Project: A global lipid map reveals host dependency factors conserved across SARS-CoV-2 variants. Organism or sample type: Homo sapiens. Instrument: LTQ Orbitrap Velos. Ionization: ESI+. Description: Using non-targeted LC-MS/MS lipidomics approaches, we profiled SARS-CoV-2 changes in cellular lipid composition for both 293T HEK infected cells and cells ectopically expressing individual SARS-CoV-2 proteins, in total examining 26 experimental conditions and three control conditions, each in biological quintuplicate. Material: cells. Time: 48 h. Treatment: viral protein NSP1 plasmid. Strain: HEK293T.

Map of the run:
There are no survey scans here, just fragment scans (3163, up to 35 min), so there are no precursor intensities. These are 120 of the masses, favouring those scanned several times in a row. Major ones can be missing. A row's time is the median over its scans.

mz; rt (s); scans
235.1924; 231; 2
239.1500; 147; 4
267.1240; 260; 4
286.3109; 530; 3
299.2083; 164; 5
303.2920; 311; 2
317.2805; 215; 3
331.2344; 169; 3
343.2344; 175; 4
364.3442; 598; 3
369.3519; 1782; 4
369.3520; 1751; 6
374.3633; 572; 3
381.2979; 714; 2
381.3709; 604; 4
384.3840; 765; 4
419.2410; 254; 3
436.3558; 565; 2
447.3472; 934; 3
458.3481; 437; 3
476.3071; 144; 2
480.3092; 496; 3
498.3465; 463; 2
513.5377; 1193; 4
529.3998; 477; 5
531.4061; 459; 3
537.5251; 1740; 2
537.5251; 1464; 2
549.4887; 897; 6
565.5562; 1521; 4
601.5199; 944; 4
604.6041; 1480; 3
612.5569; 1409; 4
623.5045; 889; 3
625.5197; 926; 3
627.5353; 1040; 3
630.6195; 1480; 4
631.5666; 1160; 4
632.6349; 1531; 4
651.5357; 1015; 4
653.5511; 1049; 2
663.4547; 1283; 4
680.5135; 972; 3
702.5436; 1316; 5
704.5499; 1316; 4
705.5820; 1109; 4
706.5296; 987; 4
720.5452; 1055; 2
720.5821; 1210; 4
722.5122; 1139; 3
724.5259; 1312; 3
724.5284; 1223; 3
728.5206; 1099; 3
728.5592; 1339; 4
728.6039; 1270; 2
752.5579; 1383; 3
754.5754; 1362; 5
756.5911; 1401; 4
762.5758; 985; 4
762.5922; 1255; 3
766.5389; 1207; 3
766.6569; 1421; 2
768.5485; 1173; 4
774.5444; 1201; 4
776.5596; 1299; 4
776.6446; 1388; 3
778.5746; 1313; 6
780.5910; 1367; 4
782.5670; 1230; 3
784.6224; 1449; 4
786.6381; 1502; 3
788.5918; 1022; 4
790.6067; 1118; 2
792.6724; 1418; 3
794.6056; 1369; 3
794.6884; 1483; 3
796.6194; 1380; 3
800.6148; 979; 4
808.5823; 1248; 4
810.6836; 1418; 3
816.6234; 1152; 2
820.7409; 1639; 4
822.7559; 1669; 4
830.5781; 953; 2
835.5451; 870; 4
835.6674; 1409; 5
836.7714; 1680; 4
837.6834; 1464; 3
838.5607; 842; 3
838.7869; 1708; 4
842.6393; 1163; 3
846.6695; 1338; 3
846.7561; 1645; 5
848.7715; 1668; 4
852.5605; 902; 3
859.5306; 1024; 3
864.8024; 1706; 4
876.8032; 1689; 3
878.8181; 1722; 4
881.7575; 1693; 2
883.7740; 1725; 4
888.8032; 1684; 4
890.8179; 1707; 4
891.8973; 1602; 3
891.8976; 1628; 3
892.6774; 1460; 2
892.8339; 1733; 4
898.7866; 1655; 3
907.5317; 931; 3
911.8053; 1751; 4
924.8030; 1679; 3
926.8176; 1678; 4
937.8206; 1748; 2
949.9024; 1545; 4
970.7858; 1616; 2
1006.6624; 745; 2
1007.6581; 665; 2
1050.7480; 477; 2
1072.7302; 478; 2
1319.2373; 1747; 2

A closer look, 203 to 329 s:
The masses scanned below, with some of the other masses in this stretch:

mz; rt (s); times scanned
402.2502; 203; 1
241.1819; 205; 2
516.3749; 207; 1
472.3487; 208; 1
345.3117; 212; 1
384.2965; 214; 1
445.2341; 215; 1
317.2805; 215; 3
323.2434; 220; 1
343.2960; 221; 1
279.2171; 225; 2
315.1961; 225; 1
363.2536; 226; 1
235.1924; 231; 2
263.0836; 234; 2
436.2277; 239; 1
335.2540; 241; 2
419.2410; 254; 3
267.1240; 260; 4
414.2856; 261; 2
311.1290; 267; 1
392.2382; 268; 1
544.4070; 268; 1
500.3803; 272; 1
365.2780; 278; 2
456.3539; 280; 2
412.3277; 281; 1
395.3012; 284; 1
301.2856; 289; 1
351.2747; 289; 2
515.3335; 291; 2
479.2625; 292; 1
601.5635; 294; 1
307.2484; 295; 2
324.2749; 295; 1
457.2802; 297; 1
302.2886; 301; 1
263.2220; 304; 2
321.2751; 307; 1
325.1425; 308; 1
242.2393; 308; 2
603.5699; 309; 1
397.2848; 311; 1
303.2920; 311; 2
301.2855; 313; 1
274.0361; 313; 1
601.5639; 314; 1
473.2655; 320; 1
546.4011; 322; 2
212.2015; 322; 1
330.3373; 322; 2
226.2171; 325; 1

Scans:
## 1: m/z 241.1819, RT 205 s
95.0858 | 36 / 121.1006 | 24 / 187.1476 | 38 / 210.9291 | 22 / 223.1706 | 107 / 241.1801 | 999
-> Tentative composition C14H25O3+.
Fragment ions:
  95.0858 = C7H11+ loss of C7H14O3
  121.1006 = C9H13+ loss of C5H12O3
  187.1476 = C14H19+ loss of 3 H2O
  223.1706 = C14H23O2+ loss of H2O
  241.1801 = precursor

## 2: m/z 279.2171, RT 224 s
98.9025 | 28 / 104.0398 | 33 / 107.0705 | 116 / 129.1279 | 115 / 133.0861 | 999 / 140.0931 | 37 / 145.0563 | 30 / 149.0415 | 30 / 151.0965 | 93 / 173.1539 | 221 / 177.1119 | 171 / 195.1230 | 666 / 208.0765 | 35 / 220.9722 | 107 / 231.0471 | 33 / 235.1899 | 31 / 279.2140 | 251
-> Likely formula C14H30O5 ([M+H]+, ion C14H31O5+).
Structure candidates for C14H30O5 [M+H]+, most likely first:
  2-[2-[2-(2-hexoxyethoxy)ethoxy]ethoxy]ethanol, CCCCCCOCCOCCOCCOCCO (in silico), p=0.13
  2-[2-[2-[2-(3-methylpentoxy)ethoxy]ethoxy]ethoxy]ethanol, CCC(C)CCOCCOCCOCCOCCO, p=0.06
  2-[2-[2-[2-(4-methylpentoxy)ethoxy]ethoxy]ethoxy]ethanol, CC(C)CCCOCCOCCOCCOCCO, p=0.03
  not listed, p=0.78
Fragment ions:
  107.0705 = C4H11O3+ loss of C10H20O2
  129.1279 = C8H17O+ loss of C6H14O4
  133.0861 = C6H13O3+ loss of C8H18O2
  151.0965 = C6H15O4+ loss of C8H16O
  173.1539 = C10H21O2+ loss of C4H10O3
  177.1119 = C8H17O4+ loss of C6H14O
  195.1230 = C8H19O5+ loss of C6H12
  279.2140 = precursor

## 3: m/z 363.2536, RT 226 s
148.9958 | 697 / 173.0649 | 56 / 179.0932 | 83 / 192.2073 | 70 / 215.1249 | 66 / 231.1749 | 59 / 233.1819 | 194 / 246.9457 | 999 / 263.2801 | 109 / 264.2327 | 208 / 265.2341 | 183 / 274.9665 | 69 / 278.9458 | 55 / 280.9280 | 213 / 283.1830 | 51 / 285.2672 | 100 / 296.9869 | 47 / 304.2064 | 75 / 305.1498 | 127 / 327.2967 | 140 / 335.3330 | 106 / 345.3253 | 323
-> Tentative composition C22H35O4+. Much of the strong signal is not assigned to this ion.

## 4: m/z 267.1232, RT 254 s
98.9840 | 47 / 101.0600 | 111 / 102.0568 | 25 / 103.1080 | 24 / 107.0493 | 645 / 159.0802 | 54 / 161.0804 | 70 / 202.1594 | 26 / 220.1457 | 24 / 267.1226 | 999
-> Composition C14H19O5+; not identified further.
Fragment ions:
  101.0600 = C5H9O2+ loss of C9H10O3
  107.0493 = C7H7O+ loss of C7H12O4
  159.0802 = C11H11O+ loss of C3H8O4
  161.0804 = C7H13O4+ loss of C7H6O
  267.1226 = precursor

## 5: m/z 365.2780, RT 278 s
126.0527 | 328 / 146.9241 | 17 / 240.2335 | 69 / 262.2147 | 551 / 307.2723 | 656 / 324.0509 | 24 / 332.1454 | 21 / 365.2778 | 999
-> [M+Na]+ of C19H38N2O3: Lauramidopropyl betaine, CCCCCCCCCCCC(=O)NCCC[N+](C)(C)CC(=O)[O-], or an isomer much like it.
Fragment ions:
  126.0527 = C4H9NNaO2+
  240.2335 = C15H30NO+ loss of C4H8NNaO2
  262.2147 = C15H29NNaO+ loss of C4H9NO2
  307.2723 = C17H36N2NaO+ loss of C2H2O2
  365.2778 = precursor

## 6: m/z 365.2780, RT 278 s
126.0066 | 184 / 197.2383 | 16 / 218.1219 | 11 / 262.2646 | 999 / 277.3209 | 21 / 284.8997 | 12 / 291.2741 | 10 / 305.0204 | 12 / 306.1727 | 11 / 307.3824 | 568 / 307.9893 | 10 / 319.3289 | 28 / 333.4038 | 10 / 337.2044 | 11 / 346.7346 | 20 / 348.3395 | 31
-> Tentative composition C19H38N2NaO3+.

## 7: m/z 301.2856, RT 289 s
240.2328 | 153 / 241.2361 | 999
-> Tentative composition C17H37N2O2+. Much of the strong signal is not assigned to this ion.

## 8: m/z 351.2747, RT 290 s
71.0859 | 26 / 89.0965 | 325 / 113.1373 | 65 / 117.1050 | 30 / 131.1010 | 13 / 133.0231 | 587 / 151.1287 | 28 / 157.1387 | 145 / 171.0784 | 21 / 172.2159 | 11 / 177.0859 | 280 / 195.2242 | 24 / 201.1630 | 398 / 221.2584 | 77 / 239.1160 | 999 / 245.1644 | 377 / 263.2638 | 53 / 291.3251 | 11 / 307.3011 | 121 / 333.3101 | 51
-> Composition C18H39O6+; not identified further. A better scan would help confirm this. Much of the strong signal is not assigned to this ion.

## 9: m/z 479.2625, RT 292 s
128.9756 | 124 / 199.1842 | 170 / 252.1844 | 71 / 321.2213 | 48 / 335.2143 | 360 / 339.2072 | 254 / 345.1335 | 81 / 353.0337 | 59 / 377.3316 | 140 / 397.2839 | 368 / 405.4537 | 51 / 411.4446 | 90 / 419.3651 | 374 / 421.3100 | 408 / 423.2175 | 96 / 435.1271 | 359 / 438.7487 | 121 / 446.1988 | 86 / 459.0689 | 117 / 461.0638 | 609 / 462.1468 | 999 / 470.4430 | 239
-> Composition C24H40NaO8+; not identified further. This ion alone may not settle the call. Much of the strong signal is not assigned to this ion.

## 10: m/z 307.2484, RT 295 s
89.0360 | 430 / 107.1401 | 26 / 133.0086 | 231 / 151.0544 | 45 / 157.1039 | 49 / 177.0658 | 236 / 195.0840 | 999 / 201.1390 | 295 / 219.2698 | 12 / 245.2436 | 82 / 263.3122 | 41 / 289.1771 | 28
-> Composition C16H35O5+; not identified further. A better scan would help confirm this. Much of the strong signal is not assigned to this ion.

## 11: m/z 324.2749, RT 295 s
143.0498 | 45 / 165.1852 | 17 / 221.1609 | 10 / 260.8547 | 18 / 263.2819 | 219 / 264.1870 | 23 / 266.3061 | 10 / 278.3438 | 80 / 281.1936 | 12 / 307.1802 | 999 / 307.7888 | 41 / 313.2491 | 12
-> Composition C16H38NO5+; not identified further. This ion alone may not settle the call. Much of the strong signal is not assigned to this ion.

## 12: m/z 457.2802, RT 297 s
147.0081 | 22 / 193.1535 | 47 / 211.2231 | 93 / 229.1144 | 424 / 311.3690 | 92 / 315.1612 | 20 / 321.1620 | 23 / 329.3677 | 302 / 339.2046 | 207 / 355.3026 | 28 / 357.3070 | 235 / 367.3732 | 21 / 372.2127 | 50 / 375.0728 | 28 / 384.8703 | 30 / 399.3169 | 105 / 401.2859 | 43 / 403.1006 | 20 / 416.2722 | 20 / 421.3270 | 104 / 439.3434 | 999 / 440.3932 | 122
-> Tentative composition C24H41O8+. A better scan would help confirm this. Much of the strong signal is not assigned to this ion.

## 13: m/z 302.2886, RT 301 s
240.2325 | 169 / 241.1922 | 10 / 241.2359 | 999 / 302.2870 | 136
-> Composition C17H37N2O2+; not identified further. The selected precursor is its M+1 isotope peak.

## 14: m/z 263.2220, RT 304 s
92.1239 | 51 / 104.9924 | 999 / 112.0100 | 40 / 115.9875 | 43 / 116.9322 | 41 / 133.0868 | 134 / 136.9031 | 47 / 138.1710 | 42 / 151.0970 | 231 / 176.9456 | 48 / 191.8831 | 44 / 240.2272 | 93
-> Composition C14H31O4+; not identified further. A better scan would help confirm this. Much of the strong signal is not assigned to this ion.

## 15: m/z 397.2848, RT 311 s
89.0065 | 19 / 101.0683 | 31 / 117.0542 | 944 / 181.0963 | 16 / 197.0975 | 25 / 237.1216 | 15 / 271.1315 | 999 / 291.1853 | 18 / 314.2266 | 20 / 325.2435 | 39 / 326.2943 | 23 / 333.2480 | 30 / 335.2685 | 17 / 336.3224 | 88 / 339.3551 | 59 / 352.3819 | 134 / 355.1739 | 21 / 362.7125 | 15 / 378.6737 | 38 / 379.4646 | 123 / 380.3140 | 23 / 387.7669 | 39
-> Tentative composition C25H37N2O2+. A better scan would help confirm this. Much of the strong signal is not assigned to this ion.

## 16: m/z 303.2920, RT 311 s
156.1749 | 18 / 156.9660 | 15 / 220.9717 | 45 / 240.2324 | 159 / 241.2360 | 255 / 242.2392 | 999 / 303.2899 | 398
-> Tentative composition C17H37N2O2+. The selected precursor is its M+2 isotope peak.

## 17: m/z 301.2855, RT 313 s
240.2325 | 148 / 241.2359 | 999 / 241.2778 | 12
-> Composition C17H37N2O2+; not identified further. A better scan would help confirm this. Much of the strong signal is not assigned to this ion.

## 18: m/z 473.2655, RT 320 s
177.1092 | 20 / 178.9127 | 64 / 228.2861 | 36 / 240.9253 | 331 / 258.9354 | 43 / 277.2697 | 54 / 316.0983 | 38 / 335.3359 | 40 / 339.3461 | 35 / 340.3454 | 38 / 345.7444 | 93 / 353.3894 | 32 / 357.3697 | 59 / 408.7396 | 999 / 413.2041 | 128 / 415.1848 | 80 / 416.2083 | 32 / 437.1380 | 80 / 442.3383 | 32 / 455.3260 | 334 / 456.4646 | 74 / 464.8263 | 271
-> Tentative composition C26H37N2O6+. A better scan would help confirm this. Much of the strong signal is not assigned to this ion.

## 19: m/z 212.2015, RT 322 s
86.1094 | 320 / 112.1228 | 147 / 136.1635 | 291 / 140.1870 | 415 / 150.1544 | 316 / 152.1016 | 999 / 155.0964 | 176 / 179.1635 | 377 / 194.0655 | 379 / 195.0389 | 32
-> Tentative composition C13H26NO+. A better scan would help confirm this. Much of the strong signal is not assigned to this ion.

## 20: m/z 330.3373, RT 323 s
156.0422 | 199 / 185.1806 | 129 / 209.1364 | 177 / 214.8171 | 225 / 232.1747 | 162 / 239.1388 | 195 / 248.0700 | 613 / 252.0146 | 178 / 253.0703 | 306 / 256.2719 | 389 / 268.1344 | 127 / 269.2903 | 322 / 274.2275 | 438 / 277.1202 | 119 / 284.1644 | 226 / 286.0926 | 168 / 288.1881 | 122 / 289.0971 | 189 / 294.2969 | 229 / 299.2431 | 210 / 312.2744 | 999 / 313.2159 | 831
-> Tentative composition C20H44NO2+. Much of the strong signal is not assigned to this ion.

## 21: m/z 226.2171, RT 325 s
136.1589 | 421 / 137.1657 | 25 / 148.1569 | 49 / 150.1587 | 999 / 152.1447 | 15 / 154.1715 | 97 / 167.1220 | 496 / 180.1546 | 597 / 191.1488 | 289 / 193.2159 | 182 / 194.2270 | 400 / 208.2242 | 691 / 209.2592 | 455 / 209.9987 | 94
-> Tentative composition C14H28NO+. A better scan would help confirm this. Much of the strong signal is not assigned to this ion.

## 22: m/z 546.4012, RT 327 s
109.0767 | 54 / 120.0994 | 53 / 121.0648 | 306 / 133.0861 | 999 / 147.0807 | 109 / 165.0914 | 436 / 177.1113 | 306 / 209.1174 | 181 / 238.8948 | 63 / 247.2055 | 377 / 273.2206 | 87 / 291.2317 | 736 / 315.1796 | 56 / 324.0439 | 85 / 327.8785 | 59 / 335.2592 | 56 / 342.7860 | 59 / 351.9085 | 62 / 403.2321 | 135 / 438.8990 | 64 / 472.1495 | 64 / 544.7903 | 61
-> [M+NH4]+ of C29H52O8; a weak lead is CCCCCCCCCc1ccc(OCCOCCOCCOCCOCCOCCOCCO)cc1 or something close to it.
Structure candidates for C29H52O8 [M+NH4]+, most likely first:
  CCCCCCCCCc1ccc(OCCOCCOCCOCCOCCOCCOCCO)cc1, p=0.21
  CCCCCCC(C)(C)c1ccc(OCCOCCOCCOCCOCCOCCOCCO)cc1, p=0.17
  not listed, p=0.62
Fragment ions:
  121.0648 = C8H9O+
  147.0807 = C10H11O+
  165.0914 = C10H13O2+
  209.1174 = C12H17O3+
  247.2055 = C17H27O+
  291.2317 = C19H31O2+
  403.2321 = C20H35O8+ loss of C9H21N

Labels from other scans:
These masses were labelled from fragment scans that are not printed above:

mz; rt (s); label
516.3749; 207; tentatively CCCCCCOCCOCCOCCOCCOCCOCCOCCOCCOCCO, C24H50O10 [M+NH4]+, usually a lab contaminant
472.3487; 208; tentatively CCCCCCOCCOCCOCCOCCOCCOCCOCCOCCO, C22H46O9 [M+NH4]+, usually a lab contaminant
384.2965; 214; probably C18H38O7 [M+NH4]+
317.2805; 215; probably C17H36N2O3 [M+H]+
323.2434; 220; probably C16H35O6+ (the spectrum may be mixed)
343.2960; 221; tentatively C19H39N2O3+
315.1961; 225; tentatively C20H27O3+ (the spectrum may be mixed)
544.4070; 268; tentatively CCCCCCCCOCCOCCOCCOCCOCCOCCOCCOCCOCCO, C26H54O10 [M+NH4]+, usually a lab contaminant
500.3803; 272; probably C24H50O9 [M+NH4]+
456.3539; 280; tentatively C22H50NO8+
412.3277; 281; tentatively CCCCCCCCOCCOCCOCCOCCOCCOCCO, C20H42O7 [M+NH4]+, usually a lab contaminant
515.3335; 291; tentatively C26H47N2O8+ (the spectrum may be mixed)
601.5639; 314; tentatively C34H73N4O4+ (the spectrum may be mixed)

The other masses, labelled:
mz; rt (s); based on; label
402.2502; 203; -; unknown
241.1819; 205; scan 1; tentatively C14H25O3+
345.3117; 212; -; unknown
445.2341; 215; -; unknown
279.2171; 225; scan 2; probably C14H30O5 [M+H]+
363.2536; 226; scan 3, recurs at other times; tentatively C22H35O4+ (the spectrum may be mixed) (perhaps background, or a peak's tail)
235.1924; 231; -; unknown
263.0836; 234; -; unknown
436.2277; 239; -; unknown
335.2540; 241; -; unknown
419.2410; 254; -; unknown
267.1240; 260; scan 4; C14H19O5+
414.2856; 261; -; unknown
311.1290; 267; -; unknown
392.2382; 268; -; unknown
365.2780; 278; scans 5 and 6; Lauramidopropyl betaine or an isomer, C19H38N2O3 [M+Na]+, usually a lab contaminant
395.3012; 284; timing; probably [M+H]+ of the molecule that gives 412.3277 (tentatively CCCCCCCCOCCOCCOCCOCCOCCOCCO), usually a lab contaminant
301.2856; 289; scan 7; tentatively C17H37N2O2+ (the spectrum may be mixed)
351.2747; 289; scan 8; probably C18H39O6+ (the spectrum may be mixed)
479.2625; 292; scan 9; probably C24H40NaO8+ (the spectrum may be mixed)
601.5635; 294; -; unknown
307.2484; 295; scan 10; probably C16H35O5+ (the spectrum may be mixed)
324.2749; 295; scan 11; probably C16H38NO5+ (the spectrum may be mixed)
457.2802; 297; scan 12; tentatively C24H41O8+ (the spectrum may be mixed)
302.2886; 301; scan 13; perhaps an isotope peak of C17H37N2O2+
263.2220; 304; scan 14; probably C14H31O4+ (the spectrum may be mixed)
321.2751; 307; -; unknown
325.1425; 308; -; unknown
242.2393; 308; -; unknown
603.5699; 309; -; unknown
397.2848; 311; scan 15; tentatively C25H37N2O2+ (the spectrum may be mixed)
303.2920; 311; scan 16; perhaps an isotope peak of C17H37N2O2+
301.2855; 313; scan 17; probably C17H37N2O2+ (the spectrum may be mixed)
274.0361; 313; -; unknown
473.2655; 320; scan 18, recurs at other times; tentatively C26H37N2O6+ (the spectrum may be mixed) (perhaps background, or a peak's tail)
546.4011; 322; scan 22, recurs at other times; tentatively CCCCCCCCCc1ccc(OCCOCCOCCOCCOCCOCCOCCO)cc1 or an isomer, C29H52O8 [M+NH4]+, usually a lab contaminant (perhaps background, or a peak's tail)
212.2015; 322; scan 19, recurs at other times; tentatively C13H26NO+ (the spectrum may be mixed) (perhaps background, or a peak's tail)
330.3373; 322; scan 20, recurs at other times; tentatively C20H44NO2+ (the spectrum may be mixed) (perhaps background, or a peak's tail)
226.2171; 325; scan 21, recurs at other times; tentatively C14H28NO+ (the spectrum may be mixed) (perhaps background, or a peak's tail)

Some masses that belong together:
- At 281 s, 2 masses probably come from one molecule, tentatively CCCCCCCCOCCOCCOCCOCCOCCOCCO (C20H42O7), usually a lab contaminant: 412.3277 [M+NH4]+ and 395.3012 [M+H]+.